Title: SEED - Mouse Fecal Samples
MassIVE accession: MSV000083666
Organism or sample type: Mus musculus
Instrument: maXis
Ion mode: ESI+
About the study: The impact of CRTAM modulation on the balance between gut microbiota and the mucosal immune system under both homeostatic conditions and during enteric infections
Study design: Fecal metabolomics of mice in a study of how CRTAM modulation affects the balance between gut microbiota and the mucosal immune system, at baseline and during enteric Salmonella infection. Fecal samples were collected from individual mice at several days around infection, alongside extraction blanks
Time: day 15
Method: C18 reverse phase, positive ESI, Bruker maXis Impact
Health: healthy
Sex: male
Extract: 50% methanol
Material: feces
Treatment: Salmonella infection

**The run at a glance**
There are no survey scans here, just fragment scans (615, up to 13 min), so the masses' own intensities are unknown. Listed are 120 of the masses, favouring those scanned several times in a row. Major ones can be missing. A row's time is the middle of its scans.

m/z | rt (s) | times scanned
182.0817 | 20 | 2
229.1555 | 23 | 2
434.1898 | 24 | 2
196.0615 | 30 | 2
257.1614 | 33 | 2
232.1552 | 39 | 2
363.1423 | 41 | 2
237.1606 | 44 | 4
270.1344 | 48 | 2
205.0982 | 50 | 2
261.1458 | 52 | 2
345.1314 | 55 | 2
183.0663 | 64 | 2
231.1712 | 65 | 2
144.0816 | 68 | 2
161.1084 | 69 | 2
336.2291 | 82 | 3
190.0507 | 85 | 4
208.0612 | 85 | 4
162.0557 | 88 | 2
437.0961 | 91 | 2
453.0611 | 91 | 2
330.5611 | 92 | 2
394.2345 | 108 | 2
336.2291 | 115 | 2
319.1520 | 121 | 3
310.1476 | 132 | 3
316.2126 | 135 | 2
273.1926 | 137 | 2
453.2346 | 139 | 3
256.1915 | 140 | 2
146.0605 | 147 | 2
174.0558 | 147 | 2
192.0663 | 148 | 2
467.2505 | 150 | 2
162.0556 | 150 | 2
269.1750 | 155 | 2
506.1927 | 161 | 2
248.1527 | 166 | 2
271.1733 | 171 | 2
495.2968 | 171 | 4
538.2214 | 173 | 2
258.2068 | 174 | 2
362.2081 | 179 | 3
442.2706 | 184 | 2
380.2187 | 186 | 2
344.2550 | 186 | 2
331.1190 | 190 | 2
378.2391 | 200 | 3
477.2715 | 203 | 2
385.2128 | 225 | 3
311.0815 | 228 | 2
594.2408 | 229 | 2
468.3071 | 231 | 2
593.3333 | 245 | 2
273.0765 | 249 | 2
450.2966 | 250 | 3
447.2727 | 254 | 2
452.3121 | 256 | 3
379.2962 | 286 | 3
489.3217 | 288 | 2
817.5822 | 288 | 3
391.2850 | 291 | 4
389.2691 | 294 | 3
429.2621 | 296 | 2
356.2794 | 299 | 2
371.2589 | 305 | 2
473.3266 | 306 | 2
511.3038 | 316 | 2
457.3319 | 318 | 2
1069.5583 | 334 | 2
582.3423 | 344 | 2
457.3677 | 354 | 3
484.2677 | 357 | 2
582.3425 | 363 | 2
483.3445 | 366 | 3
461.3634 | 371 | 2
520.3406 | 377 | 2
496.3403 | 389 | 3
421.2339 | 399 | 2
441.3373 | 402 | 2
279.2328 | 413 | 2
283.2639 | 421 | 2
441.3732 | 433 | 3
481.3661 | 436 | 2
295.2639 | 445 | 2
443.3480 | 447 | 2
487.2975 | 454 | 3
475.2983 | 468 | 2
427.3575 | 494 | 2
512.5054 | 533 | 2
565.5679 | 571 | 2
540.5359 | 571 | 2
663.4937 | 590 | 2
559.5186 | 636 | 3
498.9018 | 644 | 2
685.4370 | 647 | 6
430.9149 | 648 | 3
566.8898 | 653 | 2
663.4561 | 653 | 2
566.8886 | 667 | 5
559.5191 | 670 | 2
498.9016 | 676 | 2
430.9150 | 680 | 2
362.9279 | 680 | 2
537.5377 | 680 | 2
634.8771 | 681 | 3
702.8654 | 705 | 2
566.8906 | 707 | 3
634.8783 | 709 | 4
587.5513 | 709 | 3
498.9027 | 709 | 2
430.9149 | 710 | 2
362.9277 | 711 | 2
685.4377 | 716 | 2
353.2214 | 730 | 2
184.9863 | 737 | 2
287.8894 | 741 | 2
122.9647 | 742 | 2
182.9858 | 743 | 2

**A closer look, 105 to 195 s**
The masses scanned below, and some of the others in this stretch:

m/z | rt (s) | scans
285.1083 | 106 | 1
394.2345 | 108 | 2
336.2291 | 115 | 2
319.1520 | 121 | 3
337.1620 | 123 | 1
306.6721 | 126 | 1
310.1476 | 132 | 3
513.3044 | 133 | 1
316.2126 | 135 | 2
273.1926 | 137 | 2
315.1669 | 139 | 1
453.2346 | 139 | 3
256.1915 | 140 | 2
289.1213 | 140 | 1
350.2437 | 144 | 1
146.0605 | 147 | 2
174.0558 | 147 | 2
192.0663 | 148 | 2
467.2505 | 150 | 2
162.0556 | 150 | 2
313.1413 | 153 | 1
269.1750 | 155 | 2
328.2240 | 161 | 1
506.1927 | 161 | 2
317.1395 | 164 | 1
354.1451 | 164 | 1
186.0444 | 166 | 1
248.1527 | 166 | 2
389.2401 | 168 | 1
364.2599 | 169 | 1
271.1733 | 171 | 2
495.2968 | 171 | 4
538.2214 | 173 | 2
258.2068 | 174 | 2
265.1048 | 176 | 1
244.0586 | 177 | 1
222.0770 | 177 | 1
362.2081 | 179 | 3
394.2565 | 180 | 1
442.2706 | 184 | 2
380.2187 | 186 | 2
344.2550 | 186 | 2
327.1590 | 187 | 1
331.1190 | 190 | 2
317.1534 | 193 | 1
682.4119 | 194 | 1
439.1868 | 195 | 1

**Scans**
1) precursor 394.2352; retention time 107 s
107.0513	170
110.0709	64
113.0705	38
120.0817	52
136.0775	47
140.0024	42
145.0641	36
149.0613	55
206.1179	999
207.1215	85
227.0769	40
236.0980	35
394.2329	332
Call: Ion C20H32N3O5+, likely [M+H]+ of C20H31N3O5; structure open. (p = 0.94).
Peak formulas, by exact mass:
  394.2329 C20H32N3O5+ (precursor)
  206.1179 C12H16NO2+
  149.0613 C9H9O2+
  136.0775 C8H10NO+
  120.0817 C8H10N+
  110.0709 C5H8N3+
Chance of each structure for C20H31N3O5 [M+H]+:
  O=C(O)CCC(=O)NCCCCNCCCNC(=O)CCc1ccc(O)cc1 (in silico) 23%
  other 77%

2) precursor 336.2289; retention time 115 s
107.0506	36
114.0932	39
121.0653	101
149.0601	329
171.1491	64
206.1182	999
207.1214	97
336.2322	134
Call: Ion C18H30N3O3+, likely [M+H]+ of C18H29N3O3; structure open. (p = 0.97). Likely class: Phenols.
Peak formulas, by exact mass:
  336.2322 C18H30N3O3+ (precursor)
  206.1182 C12H16NO2+
  171.1491 C9H19N2O+
  149.0601 C9H9O2+
  121.0653 C8H9O+
Chance of each structure for C18H29N3O3 [M+H]+:
  CC(=O)NCCCCNCCCNC(=O)CCc1ccc(O)cc1 (in silico) 22%
  other 78%

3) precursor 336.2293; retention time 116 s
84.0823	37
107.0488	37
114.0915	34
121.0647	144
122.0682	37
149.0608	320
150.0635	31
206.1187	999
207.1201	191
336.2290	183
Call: Ion C18H30N3O3+, likely [M+H]+ of C18H29N3O3; structure open. (p = 0.82).
Peak formulas, by exact mass:
  336.2290 C18H30N3O3+ (precursor)
  206.1187 C12H16NO2+
  149.0608 C9H9O2+
  121.0647 C8H9O+

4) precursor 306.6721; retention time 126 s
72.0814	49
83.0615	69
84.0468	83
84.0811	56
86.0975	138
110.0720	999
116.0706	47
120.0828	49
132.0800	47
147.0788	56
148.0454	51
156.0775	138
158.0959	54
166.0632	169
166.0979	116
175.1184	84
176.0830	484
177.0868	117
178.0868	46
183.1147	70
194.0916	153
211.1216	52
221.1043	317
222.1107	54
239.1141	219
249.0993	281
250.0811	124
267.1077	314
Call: Low-mass fragments fit 86.0975 C5H12N+, 84.0811 C5H10N+, 83.0615 C4H7N2+.

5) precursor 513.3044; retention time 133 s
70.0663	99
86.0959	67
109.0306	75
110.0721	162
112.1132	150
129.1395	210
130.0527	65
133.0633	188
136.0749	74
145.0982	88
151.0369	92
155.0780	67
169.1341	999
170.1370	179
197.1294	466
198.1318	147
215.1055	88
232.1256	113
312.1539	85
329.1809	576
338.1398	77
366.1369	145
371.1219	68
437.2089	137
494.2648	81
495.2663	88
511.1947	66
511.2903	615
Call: Ion C23H41N6O7+, likely [M+H]+ of C23H40N6O7; structure open. (p = 0.91). Likely class: Polypeptides. A better scan would help confirm this.
Peak formulas, by exact mass:
  329.1809 C9H25N6O7+
  312.1539 C9H22N5O7+
  232.1256 C18H16+•
  215.1055 C10H11N6+
  197.1294 C10H17N2O2+
  169.1341 C9H17N2O+
  145.0982 C6H13N2O2+
  133.0633 C7H7N3+•
  129.1395 C7H17N2+
  112.1132 C7H14N+
  110.0721 C5H8N3+
  86.0959 C5H12N+
  70.0663 C4H8N+
Chance of each structure for C23H40N6O7 [M+H]+:
  CCC(C)C(NC(=O)C(C)N)C(=O)N1CCCC1C(=O)NC(C(=O)NC(CC(N)=O)C(=O)O)C(C)C (in silico) 8%
  CC(C)CC(NC(=O)C(C)N)C(=O)N1CCCC1C(=O)NC(C(=O)NC(CC(N)=O)C(=O)O)C(C)C (in silico) 4%
  other 88%

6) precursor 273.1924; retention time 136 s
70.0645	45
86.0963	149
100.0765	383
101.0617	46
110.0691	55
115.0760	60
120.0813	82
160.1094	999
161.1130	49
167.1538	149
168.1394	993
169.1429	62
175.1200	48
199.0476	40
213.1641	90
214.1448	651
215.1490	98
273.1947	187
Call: Ion C12H25N4O3+, likely [M+H]+ of C12H24N4O3; structure open. (p = 0.96). Likely class: Carboxylic acids and derivatives.
Peak formulas, by exact mass:
  273.1947 C12H25N4O3+ (precursor)
  214.1448 C11H20NO3+ loss of CH5N3
  175.1200 C6H15N4O2+ loss of C6H10O
  168.1394 C10H18NO+
  160.1094 C6H14N3O2+
  120.0813 C8H10N+
  115.0760 C6H11O2+
  100.0765 C5H10NO+
  86.0963 C5H12N+
  70.0645 C4H8N+
Chance of each structure for C12H24N4O3 [M+H]+:
  CCC(C)C(NC(=O)CCCCNC(=N)N)C(=O)O (in silico) 18%
  CC(C)CC(NC(=O)CCCCNC(=N)N)C(=O)O (in silico) 4%
  other 78%

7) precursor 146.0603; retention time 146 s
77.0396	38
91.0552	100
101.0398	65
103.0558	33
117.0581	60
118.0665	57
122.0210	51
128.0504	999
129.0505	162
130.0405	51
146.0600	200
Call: Ion formula C9H8NO+; adduct and structure open. (p = 1.00). Likely class: Isoquinolines and derivatives. Possibly formed in the source.
Peak formulas, by exact mass:
  146.0600 C9H8NO+ (precursor)
  128.0504 C9H6N+ loss of H2O
  118.0665 C8H8N+ loss of CO
  101.0398 C8H5+ loss of CH3NO
  91.0552 C7H7+ loss of C2HNO

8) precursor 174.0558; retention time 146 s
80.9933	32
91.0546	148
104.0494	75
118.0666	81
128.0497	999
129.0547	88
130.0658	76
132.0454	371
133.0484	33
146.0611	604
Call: Ion formula C10H8NO2+; adduct and structure open. (p = 1.00). Likely class: Indoles and derivatives.
Peak formulas, by exact mass:
  146.0611 C9H8NO+ loss of CO
  132.0454 C8H6NO+ loss of C2H2O
  130.0658 C9H8N+ loss of CO2
  128.0497 C9H6N+ loss of CH2O2
  118.0666 C8H8N+ loss of C2O2
  104.0494 C7H6N+ loss of C3H2O2
  91.0546 C7H7+ loss of C3HNO2

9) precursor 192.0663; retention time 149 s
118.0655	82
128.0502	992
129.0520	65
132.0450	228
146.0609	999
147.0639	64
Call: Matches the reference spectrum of (2-oxo-2,3-dihydro-1H-indol-3-yl)acetic acid. Formula C10H9NO3, ion [M+H]+, structure O=C(O)CC1C(O)=Nc2ccccc21. Compound class: Organoheterocyclic compounds / Indoles and derivatives.
Peak formulas, by exact mass:
  146.0609 C9H8NO+ loss of CH2O2
  132.0450 C8H6NO+ (piece *C1C(O)=Nc2ccccc21)
  128.0502 C9H6N+ loss of CH2O2 + H2O
  118.0655 C8H8N+ loss of C2H2O3

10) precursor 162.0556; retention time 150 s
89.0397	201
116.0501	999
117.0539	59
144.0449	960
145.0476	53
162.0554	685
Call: Ion C9H8NO2+, likely [M+H]+ of C9H7NO2; structure open. (p = 0.99).
Peak formulas, by exact mass:
  162.0554 C9H8NO2+ (precursor)
  144.0449 C9H6NO+ loss of H2O
  116.0501 C8H6N+ loss of CH2O2
  89.0397 C7H5+ loss of C2H3NO2
Chance of each structure for C9H7NO2 [M+H]+:
  2,4-Quinolinediol, Oc1cc(O)c2ccccc2n1 21%
  2,8-Quinolinediol, O=c1ccc2cccc(O)c2[nH]1 6%
  quinoline-2,6-diol, Oc1ccc2nc(O)ccc2c1 4%
  7-hydroxy-1H-quinolin-2-one, O=c1ccc2ccc(O)cc2[nH]1 4%
  other 65%

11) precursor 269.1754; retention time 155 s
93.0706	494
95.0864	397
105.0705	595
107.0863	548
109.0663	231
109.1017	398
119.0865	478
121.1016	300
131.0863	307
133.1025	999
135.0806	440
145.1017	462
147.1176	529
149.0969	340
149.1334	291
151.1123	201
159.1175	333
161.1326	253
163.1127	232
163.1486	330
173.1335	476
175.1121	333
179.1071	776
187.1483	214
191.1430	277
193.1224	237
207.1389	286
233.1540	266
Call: Ion formula C15H25O4+; adduct and structure open. (p = 1.00). Likely class: Prenol lipids.
Peak formulas, by exact mass:
  233.1540 C15H21O2+ loss of 2 H2O
  207.1389 C13H19O2+ loss of C2H6O2
  193.1224 C12H17O2+ loss of C3H8O2
  191.1430 C13H19O+ loss of C2H6O3
  187.1483 C14H19+
  179.1071 C11H15O2+ loss of C4H10O2
  175.1121 C12H15O+
  173.1335 C13H17+
  163.1486 C12H19+
  163.1127 C11H15O+
  161.1326 C12H17+
  159.1175 C12H15+
  151.1123 C10H15O+
  149.1334 C11H17+
  149.0969 C10H13O+
  147.1176 C11H15+
  145.1017 C11H13+
  135.0806 C9H11O+
  133.1025 C10H13+
  131.0863 C10H11+
  121.1016 C9H13+
  119.0865 C9H11+
  109.1017 C8H13+
  109.0663 C7H9O+
  107.0863 C8H11+
  105.0705 C8H9+
  95.0864 C7H11+
  93.0706 C7H9+
Chance of each structure for C15H24O4 [M+H]+:
  Deoxydihydro-artemisinin, CC1CCC2C(C)C(O)OC3OC4(C)CCC1C32O4 6%
  CC1CCC2C(C)COC3OC4(C)CCC1C32OO4 4%
  other 90%

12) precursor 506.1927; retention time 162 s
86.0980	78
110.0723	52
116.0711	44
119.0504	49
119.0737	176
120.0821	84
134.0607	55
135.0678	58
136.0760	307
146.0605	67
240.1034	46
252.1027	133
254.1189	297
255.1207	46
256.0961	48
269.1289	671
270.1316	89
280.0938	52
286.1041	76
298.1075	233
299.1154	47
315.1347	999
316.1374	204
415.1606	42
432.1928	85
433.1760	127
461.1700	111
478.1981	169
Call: Ion C27H28N3O7+, likely [M+H]+ of C27H27N3O7; structure open. (p = 0.98). Likely class: Carboxylic acids and derivatives.
Peak formulas, by exact mass:
  478.1981 C26H28N3O6+ loss of CO
  461.1700 C26H25N2O6+ loss of CH3NO
  433.1760 C25H25N2O5+ loss of C2H3NO2
  432.1928 C25H26N3O4+ loss of C2H2O3
  315.1347 C17H19N2O4+
  299.1154 C14H19O7+
  298.1075 C17H16NO4+
  286.1041 C11H16N3O6+
  280.0938 C12H14N3O5+
  269.1289 C16H17N2O2+
  254.1189 C16H16NO2+
  252.1027 C16H14NO2+
  240.1034 C15H14NO2+
  146.0605 C9H8NO+
  136.0760 C8H10NO+
  134.0607 C8H8NO+
  120.0821 C8H10N+
  119.0737 C8H9N+•
  119.0504 C8H7O+
  116.0711 C5H10NO2+
  110.0723 C5H8N3+
  86.0980 C5H12N+
Chance of each structure for C27H27N3O7 [M+H]+:
  NC1Cc2ccc(O)c(c2)Oc2ccc(cc2)CC(C(=O)O)NC(=O)C(Cc2ccc(O)cc2)NC1=O (in silico) 14%
  NC1Cc2ccc(cc2)Oc2cc(ccc2O)CC(C(=O)O)N=C(O)C(Cc2ccc(O)cc2)N=C1O (in silico) 3%
  other 83%

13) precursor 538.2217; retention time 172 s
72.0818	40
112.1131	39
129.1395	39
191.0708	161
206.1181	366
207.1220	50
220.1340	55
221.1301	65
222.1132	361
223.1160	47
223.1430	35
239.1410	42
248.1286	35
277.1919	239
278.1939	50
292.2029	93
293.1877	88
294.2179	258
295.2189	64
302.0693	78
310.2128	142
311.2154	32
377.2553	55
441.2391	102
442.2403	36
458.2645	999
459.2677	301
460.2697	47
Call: Ion C25H36N3O8S+, likely [M+H]+ of C25H35N3O8S; structure open. (p = 0.85).
Peak formulas, by exact mass:
  458.2645 C25H36N3O5+ loss of SO3
  441.2391 C25H33N2O5+ loss of H3NO3S
  310.2128 C16H28N3O3+
  294.2179 C16H28N3O2+
  293.1877 C16H25N2O3+
  292.2029 C16H26N3O2+
  277.1919 C16H25N2O2+
  239.1410 C12H19N2O3+
  222.1132 C12H16NO3+
  221.1301 C12H17N2O2+
  220.1340 C13H18NO2+
  206.1181 C12H16NO2+
  191.0708 C11H11O3+
  72.0818 C4H10N+

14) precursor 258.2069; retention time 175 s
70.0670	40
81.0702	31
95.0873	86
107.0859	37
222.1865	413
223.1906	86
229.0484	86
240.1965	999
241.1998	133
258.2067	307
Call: Ion C14H28NO3+, likely [M+H]+ of C14H27NO3; structure open. A better scan would help confirm this. (p = 0.87).
Peak formulas, by exact mass:
  258.2067 C14H28NO3+ (precursor)
  240.1965 C14H26NO2+ loss of H2O
  222.1865 C14H24NO+ loss of 2 H2O
Chance of each structure for C14H27NO3 [M+H]+:
  CC1NC(CCCCCCCC(=O)O)CCC1O 10%
  other 90%

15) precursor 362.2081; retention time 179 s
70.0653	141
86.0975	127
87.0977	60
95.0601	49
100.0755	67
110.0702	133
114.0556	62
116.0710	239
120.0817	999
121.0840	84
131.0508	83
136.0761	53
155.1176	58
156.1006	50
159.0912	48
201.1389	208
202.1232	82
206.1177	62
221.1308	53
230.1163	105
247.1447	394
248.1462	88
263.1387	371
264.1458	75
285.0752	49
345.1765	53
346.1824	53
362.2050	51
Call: [M+H]+ of C19H27N3O4; a weak lead is Val-Phe-Pro, CC(C)C(N)C(=O)NC(Cc1ccccc1)C(=O)N1CCCC1C(=O)O or something close to it. (p = 0.52). Likely class: Carboxylic acids and derivatives.
Peak formulas, by exact mass:
  263.1387 C14H19N2O3+ loss of C5H9NO
  247.1447 C14H19N2O2+
  230.1163 C9H16N3O4+
  221.1308 C12H17N2O2+
  206.1177 C12H16NO2+
  202.1232 C13H16NO+
  201.1389 C13H17N2+
  136.0761 C8H10NO+
  131.0508 C9H7O+
  120.0817 C8H10N+
  116.0710 C5H10NO2+
  114.0556 C5H8NO2+
  100.0755 C5H10NO+
  95.0601 C5H7N2+
  86.0975 C5H12N+
  70.0653 C4H8N+

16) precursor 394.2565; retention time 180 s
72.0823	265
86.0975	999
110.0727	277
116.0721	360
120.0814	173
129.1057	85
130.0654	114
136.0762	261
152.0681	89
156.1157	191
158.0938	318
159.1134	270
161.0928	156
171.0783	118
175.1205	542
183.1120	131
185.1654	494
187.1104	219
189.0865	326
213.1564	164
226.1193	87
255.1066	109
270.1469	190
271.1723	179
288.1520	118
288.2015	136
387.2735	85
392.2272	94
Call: Low-mass fragments fit 130.0654 C9H8N+, 120.0814 C8H10N+, 116.0721 C5H10NO2+, 86.0975 C5H12N+, 72.0823 C4H10N+. Possible markers: 120.0814 (phenylalanine immonium), 86.0975 (leucine or isoleucine immonium).

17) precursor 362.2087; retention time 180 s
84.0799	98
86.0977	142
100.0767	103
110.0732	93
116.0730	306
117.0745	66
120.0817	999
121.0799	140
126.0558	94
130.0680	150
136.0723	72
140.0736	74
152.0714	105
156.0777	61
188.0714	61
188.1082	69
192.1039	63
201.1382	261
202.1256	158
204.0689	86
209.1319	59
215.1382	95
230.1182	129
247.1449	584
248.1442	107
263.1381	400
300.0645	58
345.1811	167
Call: [M+H]+ of C19H27N3O4; a weak lead is Val-Phe-Pro, CC(C)C(N)C(=O)NC(Cc1ccccc1)C(=O)N1CCCC1C(=O)O or something close to it. (p = 0.51). Likely class: Carboxylic acids and derivatives.
Peak formulas, by exact mass:
  345.1811 C19H25N2O4+ loss of NH3
  248.1442 C18H18N+
  247.1449 C14H19N2O2+
  230.1182 C14H16NO2+
  192.1039 C11H14NO2+
  188.1082 C12H14NO+
  188.0714 C11H10NO2+
  156.0777 C6H10N3O2+
  152.0714 C8H10NO2+
  136.0723 C3H10N3O3+
  126.0558 C6H8NO2+
  120.0817 C8H10N+
  100.0767 C5H10NO+
  86.0977 C5H12N+

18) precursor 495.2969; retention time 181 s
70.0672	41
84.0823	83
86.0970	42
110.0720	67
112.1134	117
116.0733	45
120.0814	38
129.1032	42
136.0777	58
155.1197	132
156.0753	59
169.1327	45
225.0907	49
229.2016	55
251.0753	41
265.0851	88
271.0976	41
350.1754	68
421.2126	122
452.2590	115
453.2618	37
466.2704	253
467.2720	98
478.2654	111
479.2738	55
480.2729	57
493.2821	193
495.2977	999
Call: Ion C28H39N4O4+, likely [M+H]+ of C28H38N4O4; structure open. A better scan would help confirm this. (p = 0.85).
Peak formulas, by exact mass:
  495.2977 C28H39N4O4+ (precursor)
  480.2729 C27H36N4O4+•
  466.2704 C27H36N3O4+ loss of CH3N
  452.2590 C26H34N3O4+ loss of C2H5N
  421.2126 C25H29N2O4+ loss of C3H10N2
  265.0851 C15H11N3O2+•
  155.1197 C8H15N2O+
  129.1032 C6H13N2O+
  120.0814 C8H10N+
  112.1134 C7H14N+
  110.0720 C5H8N3+
  86.0970 C5H12N+
  84.0823 C5H10N+
Chance of each structure for C28H38N4O4 [M+H]+:
  O=C1CC2NCCCNCCCCN(CCCN1)C(=O)CCc1ccc(O)c(c1)Oc1ccc2cc1 (in silico) 11%
  O=C1CC2NCCCNCCCCN(CCCN1)C(=O)C(Cc1ccc(O)cc1)c1cc2ccc1O (in silico) 3%
  other 86%

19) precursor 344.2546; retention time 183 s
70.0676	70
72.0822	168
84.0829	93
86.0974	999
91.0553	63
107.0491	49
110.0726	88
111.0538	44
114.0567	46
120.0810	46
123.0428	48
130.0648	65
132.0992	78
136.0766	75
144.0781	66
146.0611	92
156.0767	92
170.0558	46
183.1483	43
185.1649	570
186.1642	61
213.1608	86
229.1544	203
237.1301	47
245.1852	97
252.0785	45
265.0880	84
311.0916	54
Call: Tentative composition C17H34N3O4+. (p = 0.68).
Peak formulas, by exact mass:
  229.1544 C11H21N2O3+
  213.1608 C11H21N2O2+
  185.1649 C10H21N2O+
  170.0558 C6H8N3O3+
  156.0767 C6H10N3O2+
  146.0611 C9H8NO+
  144.0781 C5H10N3O2+
  136.0766 C8H10NO+
  130.0648 C9H8N+
  120.0810 C8H10N+
  114.0567 C5H8NO2+
  110.0726 C5H8N3+
  107.0491 C7H7O+
  91.0553 C7H7+
  86.0974 C5H12N+
  72.0822 C4H10N+
Chance of each structure for C17H33N3O4 [M+H]+:
  Ile-Val-Leu, CCC(C)C(N)C(=O)NC(C(=O)NC(CC(C)C)C(=O)O)C(C)C 8%
  Leu-Val-Ile, CCC(C)C(NC(=O)C(NC(=O)C(N)CC(C)C)C(C)C)C(=O)O 7%
  Val-Ile-Leu, CCC(C)C(NC(=O)C(N)C(C)C)C(=O)NC(CC(C)C)C(=O)O 6%
  Ile-Val-Ile, CCC(C)C(N)C(=O)NC(C(=O)NC(C(=O)O)C(C)CC)C(C)C 4%
  other 75%

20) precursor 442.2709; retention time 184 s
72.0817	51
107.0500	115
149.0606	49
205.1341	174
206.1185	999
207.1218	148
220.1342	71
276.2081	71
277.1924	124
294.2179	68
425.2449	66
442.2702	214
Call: Ion C25H36N3O4+, likely [M+H]+ of C25H35N3O4; structure open. (p = 0.88). Likely class: Phenols.
Peak formulas, by exact mass:
  442.2702 C25H36N3O4+ (precursor)
  425.2449 C25H33N2O4+ loss of NH3
  294.2179 C16H28N3O2+
  277.1924 C16H25N2O2+
  276.2081 C16H26N3O+
  220.1342 C13H18NO2+
  206.1185 C12H16NO2+
  205.1341 C12H17N2O+
  149.0606 C9H9O2+
  107.0500 C7H7O+
  72.0817 C4H10N+
Chance of each structure for C25H35N3O4 [M+H]+:
  NCCCCN(CCCNC(=O)CCc1ccc(O)cc1)C(=O)CCc1ccc(O)cc1 (in silico) 11%
  O=C(CCc1ccc(O)cc1)NCCCCNCCCNC(=O)CCc1ccc(O)cc1 (in silico) 5%
  other 84%

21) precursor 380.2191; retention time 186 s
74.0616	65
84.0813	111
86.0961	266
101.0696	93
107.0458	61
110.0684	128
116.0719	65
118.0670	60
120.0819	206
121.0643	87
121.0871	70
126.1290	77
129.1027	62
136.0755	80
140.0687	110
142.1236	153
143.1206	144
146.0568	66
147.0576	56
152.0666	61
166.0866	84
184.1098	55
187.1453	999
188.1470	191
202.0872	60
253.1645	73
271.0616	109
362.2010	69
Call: [M+H]+ of C19H29N3O5; a weak lead is Thr-Ile-Phe, CCC(C)C(NC(=O)C(N)C(C)O)C(=O)NC(Cc1ccccc1)C(=O)O or something close to it. (p = 0.52). Likely class: Polypeptides.
Peak formulas, by exact mass:
  202.0872 C12H12NO2+
  187.1453 C9H19N2O2+
  184.1098 C8H14N3O2+
  166.0866 C9H12NO2+
  152.0666 C3H10N3O4+
  146.0568 C4H8N3O3+
  142.1236 C8H16NO+
  136.0755 C8H10NO+
  129.1027 C6H13N2O+
  126.1290 C8H16N+
  120.0819 C8H10N+
  116.0719 C5H10NO2+
  107.0458 C2H7N2O3+
  86.0961 C5H12N+
  84.0813 C5H10N+
  74.0616 C3H8NO+
Chance of each structure for C19H29N3O5 [M+H]+:
  Thr-Ile-Phe, CCC(C)C(NC(=O)C(N)C(C)O)C(=O)NC(Cc1ccccc1)C(=O)O 7%
  Ile-Thr-Phe, CCC(C)C(N)C(=O)NC(C(=O)NC(Cc1ccccc1)C(=O)O)C(C)O 5%
  Leu-Thr-Phe, CC(C)CC(N)C(=O)NC(C(=O)NC(Cc1ccccc1)C(=O)O)C(C)O 4%
  Thr-Leu-Phe, CC(C)CC(NC(=O)C(N)C(C)O)C(=O)NC(Cc1ccccc1)C(=O)O 4%
  other 80%

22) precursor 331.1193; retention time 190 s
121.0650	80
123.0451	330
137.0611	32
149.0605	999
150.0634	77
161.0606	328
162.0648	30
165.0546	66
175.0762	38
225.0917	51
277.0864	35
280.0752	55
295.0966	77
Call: Ion C18H19O6+, likely [M+H]+ of C18H18O6; structure open. (p = 0.96). Likely class: Furanoid lignans.
Peak formulas, by exact mass:
  295.0966 C18H15O4+ loss of 2 H2O
  225.0917 C15H13O2+
  165.0546 C9H9O3+
  161.0606 C10H9O2+
  149.0605 C9H9O2+
  123.0451 C7H7O2+
  121.0650 C8H9O+
Chance of each structure for C18H18O6 [M+H]+:
  3,4-bis[(3,4-dihydroxyphenyl)methyl]oxolan-2-one, O=C1OCC(Cc2ccc(O)c(O)c2)C1Cc1ccc(O)c(O)c1 13%
  O=C1OCC(Cc2cc(O)cc(O)c2)C1Cc1cc(O)cc(O)c1 (in silico) 6%
  other 81%

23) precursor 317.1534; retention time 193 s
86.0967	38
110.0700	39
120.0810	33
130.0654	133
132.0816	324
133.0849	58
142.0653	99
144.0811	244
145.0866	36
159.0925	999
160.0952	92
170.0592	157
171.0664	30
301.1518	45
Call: Low-mass fragments fit 159.0925 C10H11N2+, 144.0811 C10H10N+, 142.0653 C10H8N+, 132.0816 C9H10N+, 130.0654 C9H8N+. Possible markers: 159.0925 (tryptophan immonium). Ranked ion formulas (unconfirmed): C14H25N2O4S+, score 0.17. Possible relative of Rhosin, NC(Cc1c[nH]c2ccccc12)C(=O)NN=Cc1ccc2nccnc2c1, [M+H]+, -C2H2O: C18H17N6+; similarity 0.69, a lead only.

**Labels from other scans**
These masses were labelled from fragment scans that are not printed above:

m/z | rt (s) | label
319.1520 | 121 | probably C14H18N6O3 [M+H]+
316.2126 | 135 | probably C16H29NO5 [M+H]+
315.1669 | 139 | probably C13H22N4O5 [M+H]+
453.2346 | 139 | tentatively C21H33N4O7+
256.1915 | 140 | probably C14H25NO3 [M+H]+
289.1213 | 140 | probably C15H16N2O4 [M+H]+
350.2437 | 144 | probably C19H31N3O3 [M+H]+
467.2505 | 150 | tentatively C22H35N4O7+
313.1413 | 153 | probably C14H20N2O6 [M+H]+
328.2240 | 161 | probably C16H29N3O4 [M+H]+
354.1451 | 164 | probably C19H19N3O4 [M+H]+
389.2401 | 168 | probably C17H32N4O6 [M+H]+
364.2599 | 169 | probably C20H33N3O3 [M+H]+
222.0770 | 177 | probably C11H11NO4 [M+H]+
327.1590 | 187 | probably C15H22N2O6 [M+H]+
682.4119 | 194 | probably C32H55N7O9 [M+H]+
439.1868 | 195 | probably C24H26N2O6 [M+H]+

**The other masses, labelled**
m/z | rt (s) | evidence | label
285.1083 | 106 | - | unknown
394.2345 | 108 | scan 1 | probably C20H31N3O5 [M+H]+
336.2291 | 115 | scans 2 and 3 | probably C18H29N3O3 [M+H]+
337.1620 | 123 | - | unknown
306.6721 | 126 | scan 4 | unknown
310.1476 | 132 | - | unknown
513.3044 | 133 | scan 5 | probably C23H40N6O7 [M+H]+
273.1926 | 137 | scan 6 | probably C12H24N4O3 [M+H]+
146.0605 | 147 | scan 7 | C9H8NO+
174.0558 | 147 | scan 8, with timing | probably [M+H-H2O]+ of the molecule that gives 192.0663 (putatively (2-oxo-2,3-dihydro-1H-indol-3-yl)acetic acid)
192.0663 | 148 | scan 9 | putatively (2-oxo-2,3-dihydro-1H-indol-3-yl)acetic acid, C10H9NO3 [M+H]+
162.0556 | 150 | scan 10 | probably C9H7NO2 [M+H]+
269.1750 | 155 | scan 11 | C15H25O4+
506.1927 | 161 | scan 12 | probably C27H27N3O7 [M+H]+
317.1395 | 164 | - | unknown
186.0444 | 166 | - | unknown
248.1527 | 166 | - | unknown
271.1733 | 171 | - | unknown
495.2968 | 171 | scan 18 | probably C28H38N4O4 [M+H]+
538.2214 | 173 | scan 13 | probably C25H35N3O8S [M+H]+
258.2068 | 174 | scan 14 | probably C14H27NO3 [M+H]+
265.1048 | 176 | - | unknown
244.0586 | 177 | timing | probably [M+Na]+ of the molecule that gives 222.0770 (C11H11NO4)
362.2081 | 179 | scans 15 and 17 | tentatively Val-Phe-Pro or an isomer, C19H27N3O4 [M+H]+
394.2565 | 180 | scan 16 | unknown
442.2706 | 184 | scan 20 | probably C25H35N3O4 [M+H]+
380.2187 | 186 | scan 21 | tentatively Thr-Ile-Phe or an isomer, C19H29N3O5 [M+H]+
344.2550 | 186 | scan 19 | tentatively C17H34N3O4+
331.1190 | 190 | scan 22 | probably C18H18O6 [M+H]+
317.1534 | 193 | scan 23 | unknown

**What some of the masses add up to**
- At 148 s, 2 masses probably come from one molecule, putatively (2-oxo-2,3-dihydro-1H-indol-3-yl)acetic acid (C10H9NO3): 192.0663 [M+H]+ and 174.0558 [M+H-H2O]+.
- At 177 s, 2 masses probably come from one molecule, C11H11NO4: 222.0770 [M+H]+ and 244.0586 [M+Na]+.